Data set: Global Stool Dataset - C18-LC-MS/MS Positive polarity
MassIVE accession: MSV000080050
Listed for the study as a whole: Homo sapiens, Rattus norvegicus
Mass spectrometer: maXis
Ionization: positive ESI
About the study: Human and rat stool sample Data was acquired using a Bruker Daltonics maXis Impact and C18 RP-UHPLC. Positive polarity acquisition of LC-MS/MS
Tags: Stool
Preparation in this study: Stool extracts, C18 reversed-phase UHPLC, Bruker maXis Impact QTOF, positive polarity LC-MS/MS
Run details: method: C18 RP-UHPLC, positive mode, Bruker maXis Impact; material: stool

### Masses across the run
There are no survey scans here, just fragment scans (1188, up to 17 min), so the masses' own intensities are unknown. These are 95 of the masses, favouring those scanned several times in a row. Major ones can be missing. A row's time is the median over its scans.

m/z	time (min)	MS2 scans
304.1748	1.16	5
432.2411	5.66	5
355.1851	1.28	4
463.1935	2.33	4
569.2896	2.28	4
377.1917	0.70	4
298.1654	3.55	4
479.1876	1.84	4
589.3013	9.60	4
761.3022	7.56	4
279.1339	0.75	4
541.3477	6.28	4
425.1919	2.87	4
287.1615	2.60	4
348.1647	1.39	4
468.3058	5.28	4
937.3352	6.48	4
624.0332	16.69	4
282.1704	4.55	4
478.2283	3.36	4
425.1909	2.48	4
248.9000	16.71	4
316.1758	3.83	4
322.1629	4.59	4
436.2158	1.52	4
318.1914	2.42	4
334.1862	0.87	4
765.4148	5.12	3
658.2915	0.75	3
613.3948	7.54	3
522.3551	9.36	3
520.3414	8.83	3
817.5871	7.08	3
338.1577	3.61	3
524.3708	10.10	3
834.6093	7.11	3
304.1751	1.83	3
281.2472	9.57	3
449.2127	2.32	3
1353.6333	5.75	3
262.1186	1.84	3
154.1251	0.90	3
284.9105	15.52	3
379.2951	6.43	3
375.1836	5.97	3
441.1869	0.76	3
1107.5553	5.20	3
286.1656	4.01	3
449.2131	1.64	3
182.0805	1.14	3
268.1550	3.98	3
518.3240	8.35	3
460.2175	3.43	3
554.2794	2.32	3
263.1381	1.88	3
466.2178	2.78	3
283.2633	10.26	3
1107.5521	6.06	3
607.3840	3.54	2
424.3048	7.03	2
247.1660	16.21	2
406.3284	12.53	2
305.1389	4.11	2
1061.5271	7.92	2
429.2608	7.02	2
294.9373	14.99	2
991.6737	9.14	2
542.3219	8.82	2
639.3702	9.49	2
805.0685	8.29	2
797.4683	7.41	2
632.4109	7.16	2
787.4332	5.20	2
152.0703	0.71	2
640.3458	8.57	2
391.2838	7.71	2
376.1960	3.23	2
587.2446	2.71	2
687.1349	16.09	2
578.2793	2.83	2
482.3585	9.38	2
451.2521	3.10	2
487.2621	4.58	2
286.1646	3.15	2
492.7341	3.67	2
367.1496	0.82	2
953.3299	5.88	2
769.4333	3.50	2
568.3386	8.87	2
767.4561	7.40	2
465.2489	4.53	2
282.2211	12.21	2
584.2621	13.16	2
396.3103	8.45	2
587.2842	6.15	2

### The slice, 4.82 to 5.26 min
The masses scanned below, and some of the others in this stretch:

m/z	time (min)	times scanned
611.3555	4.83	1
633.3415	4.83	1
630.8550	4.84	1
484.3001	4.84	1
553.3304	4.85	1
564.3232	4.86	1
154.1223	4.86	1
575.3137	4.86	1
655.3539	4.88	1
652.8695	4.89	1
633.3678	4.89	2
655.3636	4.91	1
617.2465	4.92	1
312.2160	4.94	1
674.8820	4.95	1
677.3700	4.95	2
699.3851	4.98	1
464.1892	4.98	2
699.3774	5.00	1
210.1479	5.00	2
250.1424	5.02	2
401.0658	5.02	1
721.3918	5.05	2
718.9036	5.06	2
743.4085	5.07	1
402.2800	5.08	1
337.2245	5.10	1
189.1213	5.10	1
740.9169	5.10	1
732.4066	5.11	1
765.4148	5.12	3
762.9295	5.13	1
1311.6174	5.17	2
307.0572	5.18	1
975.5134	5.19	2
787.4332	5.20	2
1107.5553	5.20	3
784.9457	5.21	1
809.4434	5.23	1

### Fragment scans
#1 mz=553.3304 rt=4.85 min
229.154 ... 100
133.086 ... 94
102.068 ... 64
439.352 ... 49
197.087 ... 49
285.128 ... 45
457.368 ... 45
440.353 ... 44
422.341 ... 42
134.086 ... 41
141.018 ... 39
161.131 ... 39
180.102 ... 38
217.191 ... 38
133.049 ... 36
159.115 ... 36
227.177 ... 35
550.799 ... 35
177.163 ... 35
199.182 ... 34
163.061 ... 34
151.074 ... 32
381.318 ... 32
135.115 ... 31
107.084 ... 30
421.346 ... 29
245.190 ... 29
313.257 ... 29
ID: Small ions: 133.086 C6H13O3+. Possible markers: 133.086 (polyethylene glycol unit).

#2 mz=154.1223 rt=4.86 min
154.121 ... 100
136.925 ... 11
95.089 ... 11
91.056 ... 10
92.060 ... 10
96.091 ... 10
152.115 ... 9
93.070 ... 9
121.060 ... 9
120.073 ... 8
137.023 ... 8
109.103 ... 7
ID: Ion formula probably C9H16NO+.

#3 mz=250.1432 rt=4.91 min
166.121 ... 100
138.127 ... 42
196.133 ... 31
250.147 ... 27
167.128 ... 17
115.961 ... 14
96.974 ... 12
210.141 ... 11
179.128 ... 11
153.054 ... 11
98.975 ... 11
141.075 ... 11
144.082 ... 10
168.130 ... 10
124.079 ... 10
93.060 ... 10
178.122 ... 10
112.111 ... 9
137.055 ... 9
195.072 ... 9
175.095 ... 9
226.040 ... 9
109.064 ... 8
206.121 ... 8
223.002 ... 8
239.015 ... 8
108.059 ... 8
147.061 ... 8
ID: The ion is C14H20NO3+.
Fragment ions:
- 109.064 C7H9O+
- 112.111 C7H14N+
- 138.127 C9H16N+
- 153.054 C8H9O3+ loss of C6H11N
- 166.121 C10H16NO+ loss of C4H4O2
- 178.122 C11H16NO+ loss of C3H4O2
- 196.133 C11H18NO2+ loss of C3H2O

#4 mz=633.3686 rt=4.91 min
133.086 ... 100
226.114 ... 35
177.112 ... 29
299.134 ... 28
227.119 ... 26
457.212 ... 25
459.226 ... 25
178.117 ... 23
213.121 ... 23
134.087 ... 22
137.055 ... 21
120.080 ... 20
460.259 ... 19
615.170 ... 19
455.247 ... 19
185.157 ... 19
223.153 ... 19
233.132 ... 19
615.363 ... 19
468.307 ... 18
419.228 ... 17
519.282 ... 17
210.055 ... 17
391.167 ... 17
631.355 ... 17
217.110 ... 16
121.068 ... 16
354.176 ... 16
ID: Small ions: 133.086 C6H13O3+, 120.080 C8H10N+. Possible markers: 133.086 (polyethylene glycol unit), 120.080 (phenylalanine immonium).

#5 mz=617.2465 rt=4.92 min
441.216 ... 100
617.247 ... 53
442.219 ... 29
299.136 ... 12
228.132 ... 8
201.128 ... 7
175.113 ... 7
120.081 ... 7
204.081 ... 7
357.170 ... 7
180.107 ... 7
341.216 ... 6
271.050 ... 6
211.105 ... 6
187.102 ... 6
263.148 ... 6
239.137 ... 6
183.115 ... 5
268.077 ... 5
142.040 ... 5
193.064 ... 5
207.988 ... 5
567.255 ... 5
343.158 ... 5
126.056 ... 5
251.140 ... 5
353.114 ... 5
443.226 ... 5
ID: Precursor loses C6H8O6 to 441.216. Small ions: 120.081 C8H10N+.

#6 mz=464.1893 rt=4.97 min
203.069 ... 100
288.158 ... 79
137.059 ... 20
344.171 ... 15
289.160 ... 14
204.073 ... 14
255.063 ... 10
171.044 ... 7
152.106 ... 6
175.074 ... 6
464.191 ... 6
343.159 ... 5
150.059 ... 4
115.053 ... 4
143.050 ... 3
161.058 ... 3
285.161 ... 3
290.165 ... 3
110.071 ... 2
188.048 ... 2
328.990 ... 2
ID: Likely formula C23H29NO9 ([M+H]+, ion C23H30NO9+). Likely class: Organooxygen compounds.
Fragment ions:
- 137.059 C8H9O2+
- 152.106 C9H14NO+
- 171.044 C11H7O2+
- 175.074 C11H11O2+
- 203.069 C12H11O3+
- 255.063 C15H11O4+
- 288.158 C17H22NO3+
- 344.171 C16H26NO7+
- 464.191 C23H30NO9+ (precursor)
Possible structures for C23H29NO9 [M+H]+ (probability):
- COc1cc(C=CC=CC(=O)N2CCCCC2)ccc1OC1OC(C(=O)O)C(O)C(O)C1O (in silico) 20%
- none of these 80%

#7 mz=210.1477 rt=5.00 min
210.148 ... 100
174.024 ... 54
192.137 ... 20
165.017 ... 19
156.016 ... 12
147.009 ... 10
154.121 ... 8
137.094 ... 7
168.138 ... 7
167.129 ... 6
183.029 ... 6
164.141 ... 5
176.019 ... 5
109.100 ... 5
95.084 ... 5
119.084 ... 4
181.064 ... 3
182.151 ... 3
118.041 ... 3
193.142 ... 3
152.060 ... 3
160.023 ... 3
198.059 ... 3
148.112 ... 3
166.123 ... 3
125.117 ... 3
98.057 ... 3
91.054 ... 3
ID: Precursor loses H2O to 192.137, C2H2O to 168.138. Small ions: 166.123 C10H16NO+, 148.112 C10H14N+, 109.100 C8H13+.

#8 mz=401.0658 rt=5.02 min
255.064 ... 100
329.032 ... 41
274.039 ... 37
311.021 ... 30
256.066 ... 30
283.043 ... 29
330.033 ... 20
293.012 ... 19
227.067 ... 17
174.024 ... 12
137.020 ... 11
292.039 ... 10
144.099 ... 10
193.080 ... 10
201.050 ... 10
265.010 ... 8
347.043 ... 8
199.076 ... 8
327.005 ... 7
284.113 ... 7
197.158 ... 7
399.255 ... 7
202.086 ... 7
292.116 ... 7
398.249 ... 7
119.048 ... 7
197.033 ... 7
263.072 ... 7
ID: Not annotated.

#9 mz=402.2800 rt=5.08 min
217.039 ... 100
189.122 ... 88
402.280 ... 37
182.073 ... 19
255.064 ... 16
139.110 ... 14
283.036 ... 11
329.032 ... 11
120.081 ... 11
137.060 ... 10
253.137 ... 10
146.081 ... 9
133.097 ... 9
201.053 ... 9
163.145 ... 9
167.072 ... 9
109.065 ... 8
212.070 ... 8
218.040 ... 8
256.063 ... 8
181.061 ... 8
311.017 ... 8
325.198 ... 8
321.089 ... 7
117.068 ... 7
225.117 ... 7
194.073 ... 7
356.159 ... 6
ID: Small ions: 146.081 C6H12NO3+, 120.081 C8H10N+, 109.065 C7H9O+.

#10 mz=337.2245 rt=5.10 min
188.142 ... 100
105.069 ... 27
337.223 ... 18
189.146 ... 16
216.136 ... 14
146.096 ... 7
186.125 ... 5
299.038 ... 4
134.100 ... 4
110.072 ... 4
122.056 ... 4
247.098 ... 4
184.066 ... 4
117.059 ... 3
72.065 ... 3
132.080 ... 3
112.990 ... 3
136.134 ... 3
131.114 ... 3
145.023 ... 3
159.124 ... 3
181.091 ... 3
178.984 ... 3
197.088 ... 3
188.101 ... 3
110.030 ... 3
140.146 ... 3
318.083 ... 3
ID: Small ions: 146.096 C10H12N+, 105.069 C8H9+.

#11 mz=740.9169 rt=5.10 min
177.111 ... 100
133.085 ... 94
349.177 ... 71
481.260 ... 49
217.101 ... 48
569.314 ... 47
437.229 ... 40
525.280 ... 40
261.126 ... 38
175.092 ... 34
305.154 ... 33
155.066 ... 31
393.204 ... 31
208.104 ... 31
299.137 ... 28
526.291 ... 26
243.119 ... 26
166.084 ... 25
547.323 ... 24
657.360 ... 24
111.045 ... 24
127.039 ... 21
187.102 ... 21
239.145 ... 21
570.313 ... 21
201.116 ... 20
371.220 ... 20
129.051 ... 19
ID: Small ions: 127.039 C6H7O3+.

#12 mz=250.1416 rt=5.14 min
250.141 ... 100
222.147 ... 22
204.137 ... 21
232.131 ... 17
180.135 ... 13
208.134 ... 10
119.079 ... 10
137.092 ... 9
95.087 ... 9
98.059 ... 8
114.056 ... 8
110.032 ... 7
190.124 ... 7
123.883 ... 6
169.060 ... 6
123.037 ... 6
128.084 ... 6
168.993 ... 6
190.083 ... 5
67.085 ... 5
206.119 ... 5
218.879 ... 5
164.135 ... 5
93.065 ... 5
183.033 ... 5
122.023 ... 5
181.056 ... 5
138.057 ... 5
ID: Ion formula probably C12H21NNaO3+.

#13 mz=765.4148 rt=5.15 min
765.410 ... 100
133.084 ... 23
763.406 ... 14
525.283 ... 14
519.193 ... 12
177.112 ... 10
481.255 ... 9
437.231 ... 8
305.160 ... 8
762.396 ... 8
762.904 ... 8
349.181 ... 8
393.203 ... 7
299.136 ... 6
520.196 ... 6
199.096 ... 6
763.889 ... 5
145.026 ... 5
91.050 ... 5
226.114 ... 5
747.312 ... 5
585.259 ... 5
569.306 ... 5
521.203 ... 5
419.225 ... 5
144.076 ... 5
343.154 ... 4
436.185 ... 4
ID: Small ions: 144.076 C5H10N3O2+.

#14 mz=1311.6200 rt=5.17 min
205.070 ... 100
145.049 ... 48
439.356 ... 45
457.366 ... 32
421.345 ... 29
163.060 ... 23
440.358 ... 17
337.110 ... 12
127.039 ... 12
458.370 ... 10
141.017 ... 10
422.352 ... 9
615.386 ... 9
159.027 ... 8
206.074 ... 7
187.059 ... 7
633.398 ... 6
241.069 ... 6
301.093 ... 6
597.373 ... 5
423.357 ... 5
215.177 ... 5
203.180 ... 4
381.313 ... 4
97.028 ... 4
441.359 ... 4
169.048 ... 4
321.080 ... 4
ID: The ion is C61H99O30+. Likely class: Organooxygen compounds.
Fragment ions:
- 97.028 C5H5O2+
- 127.039 C6H7O3+
- 141.017 C6H5O4+
- 145.049 C6H9O4+
- 163.060 C6H11O5+
- 169.048 C8H9O4+
- 187.059 C8H11O5+
- 203.180 C15H23+
- 205.070 C8H13O6+
- 241.069 C11H13O6+
- 301.093 C13H17O8+
- 321.080 C12H17O10+
- 337.110 C13H21O10+
- 381.313 C27H41O+
- 421.345 C30H45O+
- 439.356 C30H47O2+
- 457.366 C30H49O3+

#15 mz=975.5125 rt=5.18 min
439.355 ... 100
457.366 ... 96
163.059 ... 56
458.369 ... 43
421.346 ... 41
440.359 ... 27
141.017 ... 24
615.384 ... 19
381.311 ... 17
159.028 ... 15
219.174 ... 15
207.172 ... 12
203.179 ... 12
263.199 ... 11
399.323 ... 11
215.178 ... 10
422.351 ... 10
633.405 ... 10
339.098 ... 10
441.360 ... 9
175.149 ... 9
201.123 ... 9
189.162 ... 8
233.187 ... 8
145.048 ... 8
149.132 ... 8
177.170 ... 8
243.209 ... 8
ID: Likely formula C48H78O20 ([M+H]+, ion C48H79O20+).
Fragment ions:
- 141.017 C6H5O4+
- 149.132 C11H17+
- 159.028 C6H7O5+
- 163.059 C6H11O5+
- 175.149 C13H19+
- 189.162 C14H21+
- 203.179 C15H23+
- 215.178 C16H23+
- 219.174 C15H23O+
- 243.209 C18H27+
- 263.199 C17H27O2+
- 399.323 C27H43O2+
- 421.346 C30H45O+
- 439.355 C30H47O2+
- 457.366 C30H49O3+
- 633.405 C29H61O14+

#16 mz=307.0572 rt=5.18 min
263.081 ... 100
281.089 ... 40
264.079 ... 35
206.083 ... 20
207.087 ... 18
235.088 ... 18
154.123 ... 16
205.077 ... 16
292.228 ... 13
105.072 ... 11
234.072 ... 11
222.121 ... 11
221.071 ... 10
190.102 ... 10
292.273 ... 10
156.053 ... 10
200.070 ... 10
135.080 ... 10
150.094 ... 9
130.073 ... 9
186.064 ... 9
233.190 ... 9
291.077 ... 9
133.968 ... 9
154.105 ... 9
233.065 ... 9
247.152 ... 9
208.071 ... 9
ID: The ion is C16H12NaO5+. Another ion of the same compound would help confirm this. Much of the strong signal is not assigned to this ion.

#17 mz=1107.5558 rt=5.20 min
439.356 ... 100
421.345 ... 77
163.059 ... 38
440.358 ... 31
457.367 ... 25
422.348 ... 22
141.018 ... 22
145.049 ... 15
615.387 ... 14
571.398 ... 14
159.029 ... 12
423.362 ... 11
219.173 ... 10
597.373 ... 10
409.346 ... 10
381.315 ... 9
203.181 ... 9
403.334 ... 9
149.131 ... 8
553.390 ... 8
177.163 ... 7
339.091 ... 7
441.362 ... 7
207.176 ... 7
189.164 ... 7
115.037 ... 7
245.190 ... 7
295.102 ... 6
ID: Tentatively CC1(C)CC2C3=CCC4C5(C)CCC(OC6OC(C(=O)O)C(O)C(O)C6OC6OC(CO)C(O)C(O)C6O)C(C)(CO)C5CCC4(C)C3(C)CCC2(C)C(OC2OCC(O)C(O)C2OC2OC(CO)C(O)C(O)C2O)C1O or a related isomer (C53H86O24, [M+H]+). Likely class: Organooxygen compounds.
Fragment ions:
- 141.018 C6H5O4+
- 145.049 C6H9O4+
- 159.029 C6H7O5+
- 163.059 C6H11O5+
- 177.163 C13H21+
- 219.173 C15H23O+
- 245.190 C17H25O+
- 295.102 C11H19O9+
- 339.091 C12H19O11+
- 381.315 C27H41O+
- 403.334 C30H43+
- 409.346 C29H45O+
- 421.345 C30H45O+
- 423.362 C30H47O+
- 439.356 C30H47O2+
- 457.367 C30H49O3+
- 615.387 C36H55O8+

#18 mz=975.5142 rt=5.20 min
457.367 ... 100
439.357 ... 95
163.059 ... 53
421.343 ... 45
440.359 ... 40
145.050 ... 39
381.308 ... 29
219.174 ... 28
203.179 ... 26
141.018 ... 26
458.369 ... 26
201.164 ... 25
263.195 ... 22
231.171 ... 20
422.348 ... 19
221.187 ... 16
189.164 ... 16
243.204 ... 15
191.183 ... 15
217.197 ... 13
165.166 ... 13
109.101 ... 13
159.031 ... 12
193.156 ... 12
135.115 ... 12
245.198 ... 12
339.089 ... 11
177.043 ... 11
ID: Likely formula C48H78O20 ([M+H]+, ion C48H79O20+).
Fragment ions:
- 109.101 C8H13+
- 141.018 C6H5O4+
- 145.050 C6H9O4+
- 163.059 C6H11O5+
- 189.164 C14H21+
- 201.164 C15H21+
- 203.179 C15H23+
- 219.174 C15H23O+
- 421.343 C30H45O+
- 439.357 C30H47O2+
- 457.367 C30H49O3+

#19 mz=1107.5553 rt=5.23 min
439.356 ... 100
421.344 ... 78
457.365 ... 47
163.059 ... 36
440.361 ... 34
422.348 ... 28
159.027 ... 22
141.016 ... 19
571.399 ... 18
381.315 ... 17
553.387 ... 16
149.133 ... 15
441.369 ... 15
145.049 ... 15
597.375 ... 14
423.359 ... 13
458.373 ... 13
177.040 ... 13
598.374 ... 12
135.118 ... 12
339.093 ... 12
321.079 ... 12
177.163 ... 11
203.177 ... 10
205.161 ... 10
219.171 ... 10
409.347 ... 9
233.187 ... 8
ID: Tentatively CC1(C)CC2C3=CCC4C5(C)CCC(OC6OC(C(=O)O)C(O)C(O)C6OC6OC(CO)C(O)C(O)C6O)C(C)(CO)C5CCC4(C)C3(C)CCC2(C)C(OC2OCC(O)C(O)C2OC2OC(CO)C(O)C(O)C2O)C1O or a related isomer (C53H86O24, [M+H]+).
Fragment ions:
- 145.049 C6H9O4+
- 159.027 C6H7O5+
- 163.059 C6H11O5+
- 177.163 C13H21+
- 321.079 C12H17O10+
- 339.093 C12H19O11+
- 381.315 C27H41O+
- 409.347 C29H45O+
- 421.344 C30H45O+
- 423.359 C30H47O+
- 439.356 C30H47O2+
- 457.365 C30H49O3+
- 458.373 C30H50O3+•

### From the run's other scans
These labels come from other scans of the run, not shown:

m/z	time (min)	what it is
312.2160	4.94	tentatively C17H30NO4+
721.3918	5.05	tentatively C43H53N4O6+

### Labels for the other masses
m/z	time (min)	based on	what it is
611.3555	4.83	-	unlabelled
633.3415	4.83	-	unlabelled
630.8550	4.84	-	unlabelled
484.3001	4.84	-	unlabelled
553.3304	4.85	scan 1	unlabelled
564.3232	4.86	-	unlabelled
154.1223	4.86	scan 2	tentatively C9H16NO+
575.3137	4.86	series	probably a PEG-type polymer or detergent, one of a series 44.026 Da apart in neutral mass
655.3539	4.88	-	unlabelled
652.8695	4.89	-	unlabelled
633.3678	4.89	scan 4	unlabelled
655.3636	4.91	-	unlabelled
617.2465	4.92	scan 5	unlabelled
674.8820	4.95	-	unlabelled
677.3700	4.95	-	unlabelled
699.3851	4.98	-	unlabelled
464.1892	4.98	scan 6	probably C23H29NO9 [M+H]+
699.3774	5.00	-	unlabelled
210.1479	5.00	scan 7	unlabelled
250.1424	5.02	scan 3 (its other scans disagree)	C14H20NO3+
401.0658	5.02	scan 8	unlabelled
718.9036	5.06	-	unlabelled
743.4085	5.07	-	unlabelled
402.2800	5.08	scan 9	unlabelled
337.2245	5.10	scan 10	unlabelled
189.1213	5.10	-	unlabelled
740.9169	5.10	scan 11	unlabelled
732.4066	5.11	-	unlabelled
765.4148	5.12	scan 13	unlabelled
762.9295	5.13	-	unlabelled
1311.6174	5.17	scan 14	C61H99O30+
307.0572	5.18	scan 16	probably C16H12NaO5+ (the spectrum may be mixed)
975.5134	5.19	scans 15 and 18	probably C48H78O20 [M+H]+
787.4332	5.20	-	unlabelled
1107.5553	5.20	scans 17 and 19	tentatively CC1(C)CC2C3=CCC4C5(C)CCC(OC6OC(C(=O)O)C(O)C(O)C6OC6OC(CO)C(O)C(O)C6O)C(C)(CO)C5CCC4(C)C3(C)CCC2(C)C(OC2OCC(O)C(O)C2OC2OC(CO)C(O)C(O)C2O)C1O or an isomer, C53H86O24 [M+H]+
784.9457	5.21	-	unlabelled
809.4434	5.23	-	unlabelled